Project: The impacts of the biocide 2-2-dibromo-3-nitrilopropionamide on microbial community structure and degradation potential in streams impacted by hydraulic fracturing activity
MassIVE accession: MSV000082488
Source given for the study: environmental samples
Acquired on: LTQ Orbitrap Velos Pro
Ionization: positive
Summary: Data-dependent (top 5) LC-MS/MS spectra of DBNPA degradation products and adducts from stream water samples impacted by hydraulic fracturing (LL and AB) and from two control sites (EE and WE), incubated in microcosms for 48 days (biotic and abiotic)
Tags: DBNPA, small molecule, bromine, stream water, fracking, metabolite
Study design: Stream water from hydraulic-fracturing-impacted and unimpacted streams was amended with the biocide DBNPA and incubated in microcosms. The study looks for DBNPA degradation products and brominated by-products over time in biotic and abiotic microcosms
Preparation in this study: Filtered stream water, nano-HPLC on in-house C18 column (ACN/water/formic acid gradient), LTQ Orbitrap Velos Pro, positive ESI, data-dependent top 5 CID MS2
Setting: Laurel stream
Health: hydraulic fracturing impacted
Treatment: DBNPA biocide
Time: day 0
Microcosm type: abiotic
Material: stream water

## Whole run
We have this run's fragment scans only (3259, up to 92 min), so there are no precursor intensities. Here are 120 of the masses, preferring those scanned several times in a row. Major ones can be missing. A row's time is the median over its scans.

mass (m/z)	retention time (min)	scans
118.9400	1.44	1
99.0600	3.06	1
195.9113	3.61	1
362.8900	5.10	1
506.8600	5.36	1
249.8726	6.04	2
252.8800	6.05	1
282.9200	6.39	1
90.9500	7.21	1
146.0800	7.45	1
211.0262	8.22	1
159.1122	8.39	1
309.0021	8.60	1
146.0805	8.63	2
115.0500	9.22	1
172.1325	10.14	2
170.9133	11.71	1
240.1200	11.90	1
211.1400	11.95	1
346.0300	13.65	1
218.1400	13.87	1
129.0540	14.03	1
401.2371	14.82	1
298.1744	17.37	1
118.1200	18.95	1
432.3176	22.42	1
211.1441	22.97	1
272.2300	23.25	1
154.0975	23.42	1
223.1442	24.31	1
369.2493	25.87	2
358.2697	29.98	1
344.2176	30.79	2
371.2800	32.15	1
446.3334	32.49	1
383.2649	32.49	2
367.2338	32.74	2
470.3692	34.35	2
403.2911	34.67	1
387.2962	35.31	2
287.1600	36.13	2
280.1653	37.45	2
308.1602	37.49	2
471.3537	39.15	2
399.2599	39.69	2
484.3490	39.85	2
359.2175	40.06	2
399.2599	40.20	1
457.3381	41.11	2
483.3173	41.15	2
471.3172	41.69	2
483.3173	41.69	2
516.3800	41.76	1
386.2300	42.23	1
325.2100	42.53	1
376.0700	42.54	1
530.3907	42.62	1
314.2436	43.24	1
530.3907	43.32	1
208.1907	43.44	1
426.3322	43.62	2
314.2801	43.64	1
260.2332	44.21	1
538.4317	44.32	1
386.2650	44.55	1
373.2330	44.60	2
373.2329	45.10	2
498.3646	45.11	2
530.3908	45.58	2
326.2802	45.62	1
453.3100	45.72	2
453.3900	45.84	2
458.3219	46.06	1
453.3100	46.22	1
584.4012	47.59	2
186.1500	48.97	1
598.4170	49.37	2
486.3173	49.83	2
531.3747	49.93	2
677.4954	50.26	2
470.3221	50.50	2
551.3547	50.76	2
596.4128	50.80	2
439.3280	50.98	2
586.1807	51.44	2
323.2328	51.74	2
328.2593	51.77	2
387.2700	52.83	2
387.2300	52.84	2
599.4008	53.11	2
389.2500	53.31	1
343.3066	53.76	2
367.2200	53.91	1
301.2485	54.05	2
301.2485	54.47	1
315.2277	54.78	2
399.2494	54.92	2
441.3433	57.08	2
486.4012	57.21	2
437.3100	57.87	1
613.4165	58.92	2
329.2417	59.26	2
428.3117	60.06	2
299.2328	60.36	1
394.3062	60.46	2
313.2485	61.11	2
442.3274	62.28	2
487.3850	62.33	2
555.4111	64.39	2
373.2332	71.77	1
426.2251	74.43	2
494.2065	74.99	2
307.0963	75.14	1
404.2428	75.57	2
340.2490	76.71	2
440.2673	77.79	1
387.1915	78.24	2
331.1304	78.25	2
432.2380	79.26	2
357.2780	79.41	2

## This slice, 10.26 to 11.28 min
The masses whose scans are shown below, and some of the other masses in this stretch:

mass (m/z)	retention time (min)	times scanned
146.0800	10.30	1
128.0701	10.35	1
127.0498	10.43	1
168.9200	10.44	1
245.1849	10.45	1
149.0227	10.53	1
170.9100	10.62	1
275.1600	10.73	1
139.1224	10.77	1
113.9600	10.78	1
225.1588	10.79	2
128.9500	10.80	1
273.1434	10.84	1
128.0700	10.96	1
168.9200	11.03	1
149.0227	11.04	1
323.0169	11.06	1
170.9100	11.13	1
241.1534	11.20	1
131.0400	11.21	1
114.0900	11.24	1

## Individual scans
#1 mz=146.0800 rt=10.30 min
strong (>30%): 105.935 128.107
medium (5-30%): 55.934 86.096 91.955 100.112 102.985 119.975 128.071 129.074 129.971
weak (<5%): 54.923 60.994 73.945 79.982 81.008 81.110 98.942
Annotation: Losses from the precursor: H2O to 128.071. Fragments with one fitting formula: 86.096 C5H12N+.

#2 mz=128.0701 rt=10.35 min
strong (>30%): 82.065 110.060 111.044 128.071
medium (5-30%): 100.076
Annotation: The ion is C6H10NO2+. Estimated probability 1.00.
Assigned peaks:
  m/z 82.065 C5H8N+ (loss of CH2O2)
  m/z 100.076 C5H10NO+ (loss of CO)
  m/z 110.060 C6H8NO+ (loss of H2O)
  m/z 111.044 C6H7O2+ (loss of NH3)
  m/z 128.071 C6H10NO2+ precursor

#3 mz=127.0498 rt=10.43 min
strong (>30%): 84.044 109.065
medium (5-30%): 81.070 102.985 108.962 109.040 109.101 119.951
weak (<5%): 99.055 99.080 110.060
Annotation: C5H7N2O2+; most likely C5H6N2O2 as [M+H]+. No structure assigned. This scan alone may not settle the call. Estimated probability 0.90.
Assigned peaks:
  m/z 84.044 C4H6NO+ (loss of HNCO)
  m/z 109.040 C5H5N2O+ (loss of H2O)
Chance of each structure for C5H6N2O2 [M+H]+:
  0.24 Thymine, Cc1cnc(O)nc1O
  0.07 6-methyl-1H-pyrimidine-2,4-dione, Cc1cc(=O)[nH]c(=O)[nH]1
  0.69 none of these

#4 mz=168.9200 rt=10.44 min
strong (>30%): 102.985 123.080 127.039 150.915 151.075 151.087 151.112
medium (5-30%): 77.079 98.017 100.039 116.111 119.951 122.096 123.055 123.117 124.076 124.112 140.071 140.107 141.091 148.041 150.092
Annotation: Unassigned.

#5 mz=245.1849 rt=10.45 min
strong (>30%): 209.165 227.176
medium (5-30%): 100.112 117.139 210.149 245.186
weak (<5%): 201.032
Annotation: C12H25N2O3+; most likely C12H24N2O3 as [M+H]+. No structure assigned. Estimated probability 0.97.
Assigned peaks:
  m/z 100.112 C6H14N+
  m/z 117.139 C6H17N2+
  m/z 209.165 C12H21N2O+ (loss of 2 H2O)
  m/z 210.149 C12H20NO2+ (loss of H2O + NH3)
  m/z 227.176 C12H23N2O2+ (loss of H2O)
  m/z 245.186 C12H25N2O3+ precursor
Chance of each structure for C12H24N2O3 [M+H]+:
  0.14 6-(6-aminohexylamino)-6-oxohexanoic acid, NCCCCCCNC(=O)CCCCC(=O)O (in silico)
  0.86 none of these

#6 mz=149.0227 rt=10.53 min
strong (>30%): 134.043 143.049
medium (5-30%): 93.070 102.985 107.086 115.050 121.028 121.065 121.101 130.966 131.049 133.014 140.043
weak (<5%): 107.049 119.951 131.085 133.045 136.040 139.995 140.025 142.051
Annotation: Tentative composition C8H5O3+. This spectrum alone may not be enough to confirm it. Some main peaks are unassigned, so the spectrum may be mixed.

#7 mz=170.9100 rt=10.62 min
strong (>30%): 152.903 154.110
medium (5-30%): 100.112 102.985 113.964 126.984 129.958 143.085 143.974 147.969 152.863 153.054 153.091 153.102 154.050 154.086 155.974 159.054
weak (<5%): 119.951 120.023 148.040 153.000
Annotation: Likely inorganic or metal-containing ion. Estimated probability 0.80.

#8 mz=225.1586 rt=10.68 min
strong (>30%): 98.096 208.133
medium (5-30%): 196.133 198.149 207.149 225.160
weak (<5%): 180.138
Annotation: The ion is C12H21N2O2+. Estimated probability 1.00.
Assigned peaks:
  m/z 98.096 C6H12N+
  m/z 196.133 C11H18NO2+ (loss of CH3N)
  m/z 198.149 C11H20NO2+ (loss of HCN)
  m/z 207.149 C12H19N2O+ (loss of H2O)
  m/z 208.133 C12H18NO2+ (loss of NH3)
  m/z 225.160 C12H21N2O2+ precursor

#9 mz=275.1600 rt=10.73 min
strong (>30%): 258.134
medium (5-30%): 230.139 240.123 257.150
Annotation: C12H23N2O5+; most likely C12H22N2O5 as [M+H]+. No structure assigned. Estimated probability 0.74. Class: Carboxylic acids and derivatives.
Assigned peaks:
  m/z 230.139 C11H20NO4+ (loss of CH3NO)
  m/z 240.123 C12H18NO4+ (loss of H2O + NH3)
  m/z 257.150 C12H21N2O4+ (loss of H2O)
  m/z 258.134 C12H20NO5+ (loss of NH3)

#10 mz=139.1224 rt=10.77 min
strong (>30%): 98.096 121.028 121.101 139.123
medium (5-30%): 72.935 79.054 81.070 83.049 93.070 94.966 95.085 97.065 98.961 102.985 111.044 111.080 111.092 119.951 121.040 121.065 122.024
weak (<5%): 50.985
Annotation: The ion is C8H15N2+. This scan alone may not settle the call. Some main peaks are unassigned, so the spectrum may be mixed.

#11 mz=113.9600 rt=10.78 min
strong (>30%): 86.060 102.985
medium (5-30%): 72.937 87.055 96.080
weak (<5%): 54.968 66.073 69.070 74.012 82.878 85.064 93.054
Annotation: Not annotated.

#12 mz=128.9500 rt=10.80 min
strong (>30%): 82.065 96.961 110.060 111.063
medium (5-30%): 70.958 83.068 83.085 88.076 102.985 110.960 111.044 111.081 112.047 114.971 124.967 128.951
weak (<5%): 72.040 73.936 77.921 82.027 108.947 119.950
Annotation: C2H3Cl2O2+; most likely C2H2Cl2O2 as [M+H]+. No structure assigned. Some main peaks are unassigned, so the spectrum may be mixed.

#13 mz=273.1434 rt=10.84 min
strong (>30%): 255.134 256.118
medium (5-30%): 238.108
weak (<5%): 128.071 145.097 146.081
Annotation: C12H21N2O5+; most likely C12H20N2O5 as [M+H]+. No structure assigned. Estimated probability 0.86.
Assigned peaks:
  m/z 128.071 C6H10NO2+
  m/z 238.108 C12H16NO4+ (loss of H2O + NH3)
  m/z 255.134 C12H19N2O4+ (loss of H2O)
  m/z 256.118 C12H18NO5+ (loss of NH3)

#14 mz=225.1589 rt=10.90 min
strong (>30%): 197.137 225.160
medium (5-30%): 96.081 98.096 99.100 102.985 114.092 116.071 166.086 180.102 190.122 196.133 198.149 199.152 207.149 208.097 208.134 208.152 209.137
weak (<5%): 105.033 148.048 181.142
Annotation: C12H21N2O2+; most likely C12H20N2O2 as [M+H]+. No structure assigned. This scan alone may not settle the call. Estimated probability 0.84.
Assigned peaks:
  m/z 96.081 C6H10N+
  m/z 98.096 C6H12N+
  m/z 105.033 C7H5O+
  m/z 114.092 C6H12NO+
  m/z 116.071 C5H10NO2+
  m/z 166.086 C9H12NO2+ (loss of C3H9N)
  m/z 180.102 C10H14NO2+ (loss of C2H7N)
  m/z 190.122 C12H16NO+ (loss of H2O + NH3)
  m/z 196.133 C11H18NO2+ (loss of CH3N)
  m/z 198.149 C11H20NO2+ (loss of HCN)
  m/z 207.149 C12H19N2O+ (loss of H2O)
  m/z 208.134 C12H18NO2+ (loss of NH3)
  m/z 225.160 C12H21N2O2+ precursor

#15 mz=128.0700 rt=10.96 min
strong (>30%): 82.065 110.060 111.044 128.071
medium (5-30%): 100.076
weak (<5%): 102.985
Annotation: The ion is C6H10NO2+. Estimated probability 1.00.
Assigned peaks:
  m/z 82.065 C5H8N+ (loss of CH2O2)
  m/z 100.076 C5H10NO+ (loss of CO)
  m/z 110.060 C6H8NO+ (loss of H2O)
  m/z 111.044 C6H7O2+ (loss of NH3)
  m/z 128.071 C6H10NO2+ precursor

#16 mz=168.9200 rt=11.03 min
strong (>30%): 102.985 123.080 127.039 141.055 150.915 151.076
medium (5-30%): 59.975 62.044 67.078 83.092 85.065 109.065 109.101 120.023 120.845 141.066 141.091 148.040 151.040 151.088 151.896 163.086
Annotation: Unassigned.

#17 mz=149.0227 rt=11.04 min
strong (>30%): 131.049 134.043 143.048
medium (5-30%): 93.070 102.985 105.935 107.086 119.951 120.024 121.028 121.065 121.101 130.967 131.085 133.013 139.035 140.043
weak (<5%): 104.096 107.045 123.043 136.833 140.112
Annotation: Tentative composition C8H5O3+. This spectrum alone may not be enough to confirm it. Some main peaks are unassigned, so the spectrum may be mixed.

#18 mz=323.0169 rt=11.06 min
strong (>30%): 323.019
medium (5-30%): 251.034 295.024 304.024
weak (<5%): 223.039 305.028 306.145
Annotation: Losses from the precursor: CO to 295.024. Ranked ion formulas (unconfirmed): C9H11N2O9S+, score 0.09.

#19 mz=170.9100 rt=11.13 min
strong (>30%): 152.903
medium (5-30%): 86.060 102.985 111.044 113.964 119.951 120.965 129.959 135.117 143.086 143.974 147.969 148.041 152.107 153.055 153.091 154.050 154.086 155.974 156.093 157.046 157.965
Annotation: Likely inorganic or metal-containing ion. Estimated probability 0.80.

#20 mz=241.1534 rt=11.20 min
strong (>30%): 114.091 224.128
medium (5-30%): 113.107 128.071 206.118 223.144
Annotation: The ion is C12H21N2O3+. Estimated probability 0.99.
Assigned peaks:
  m/z 113.107 C6H13N2+
  m/z 114.091 C6H12NO+
  m/z 128.071 C6H10NO2+
  m/z 206.118 C12H16NO2+ (loss of H2O + NH3)
  m/z 223.144 C12H19N2O2+ (loss of H2O)
  m/z 224.128 C12H18NO3+ (loss of NH3)

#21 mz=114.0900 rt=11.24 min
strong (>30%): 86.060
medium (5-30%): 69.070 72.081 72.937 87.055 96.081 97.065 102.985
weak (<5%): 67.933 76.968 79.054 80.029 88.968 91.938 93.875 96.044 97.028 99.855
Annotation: Losses from the precursor: H2O to 96.081, C2H4 to 86.060, CH3NO to 69.070. Fragments with one fitting formula: 96.081 C6H10N+, 86.060 C4H8NO+, 72.081 C4H10N+, 69.070 C5H9+.

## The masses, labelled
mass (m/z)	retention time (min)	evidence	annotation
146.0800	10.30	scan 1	unlabelled
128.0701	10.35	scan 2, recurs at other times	C6H10NO2+ (perhaps background, or a peak's tail)
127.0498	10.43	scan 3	probably C5H6N2O2 [M+H]+
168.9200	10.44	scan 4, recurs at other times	unlabelled (perhaps background, or a peak's tail)
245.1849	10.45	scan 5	probably C12H24N2O3 [M+H]+
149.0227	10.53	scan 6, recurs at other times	tentatively C8H5O3+ (the spectrum may be mixed) (perhaps background, or a peak's tail)
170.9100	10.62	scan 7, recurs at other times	probably an inorganic or metal-containing ion (perhaps background, or a peak's tail)
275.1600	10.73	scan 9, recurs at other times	probably C12H22N2O5 [M+H]+ (perhaps background, or a peak's tail)
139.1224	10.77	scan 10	probably C8H15N2+ (the spectrum may be mixed)
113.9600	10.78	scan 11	unlabelled
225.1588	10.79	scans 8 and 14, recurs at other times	probably C12H20N2O2 [M+H]+ (perhaps background, or a peak's tail)
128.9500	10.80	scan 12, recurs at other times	probably C2H2Cl2O2 [M+H]+ (the spectrum may be mixed) (perhaps background, or a peak's tail)
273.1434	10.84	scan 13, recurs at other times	probably C12H20N2O5 [M+H]+ (perhaps background, or a peak's tail)
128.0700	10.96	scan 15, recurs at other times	C6H10NO2+ (perhaps background, or a peak's tail)
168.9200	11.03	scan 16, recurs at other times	unlabelled (perhaps background, or a peak's tail)
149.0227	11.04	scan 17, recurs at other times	tentatively C8H5O3+ (the spectrum may be mixed) (perhaps background, or a peak's tail)
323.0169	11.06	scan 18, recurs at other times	unlabelled (perhaps background, or a peak's tail)
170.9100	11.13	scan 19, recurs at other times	probably an inorganic or metal-containing ion (perhaps background, or a peak's tail)
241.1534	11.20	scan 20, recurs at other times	C12H21N2O3+ (perhaps background, or a peak's tail)
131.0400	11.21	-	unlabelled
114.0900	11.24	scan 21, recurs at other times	unlabelled (perhaps background, or a peak's tail)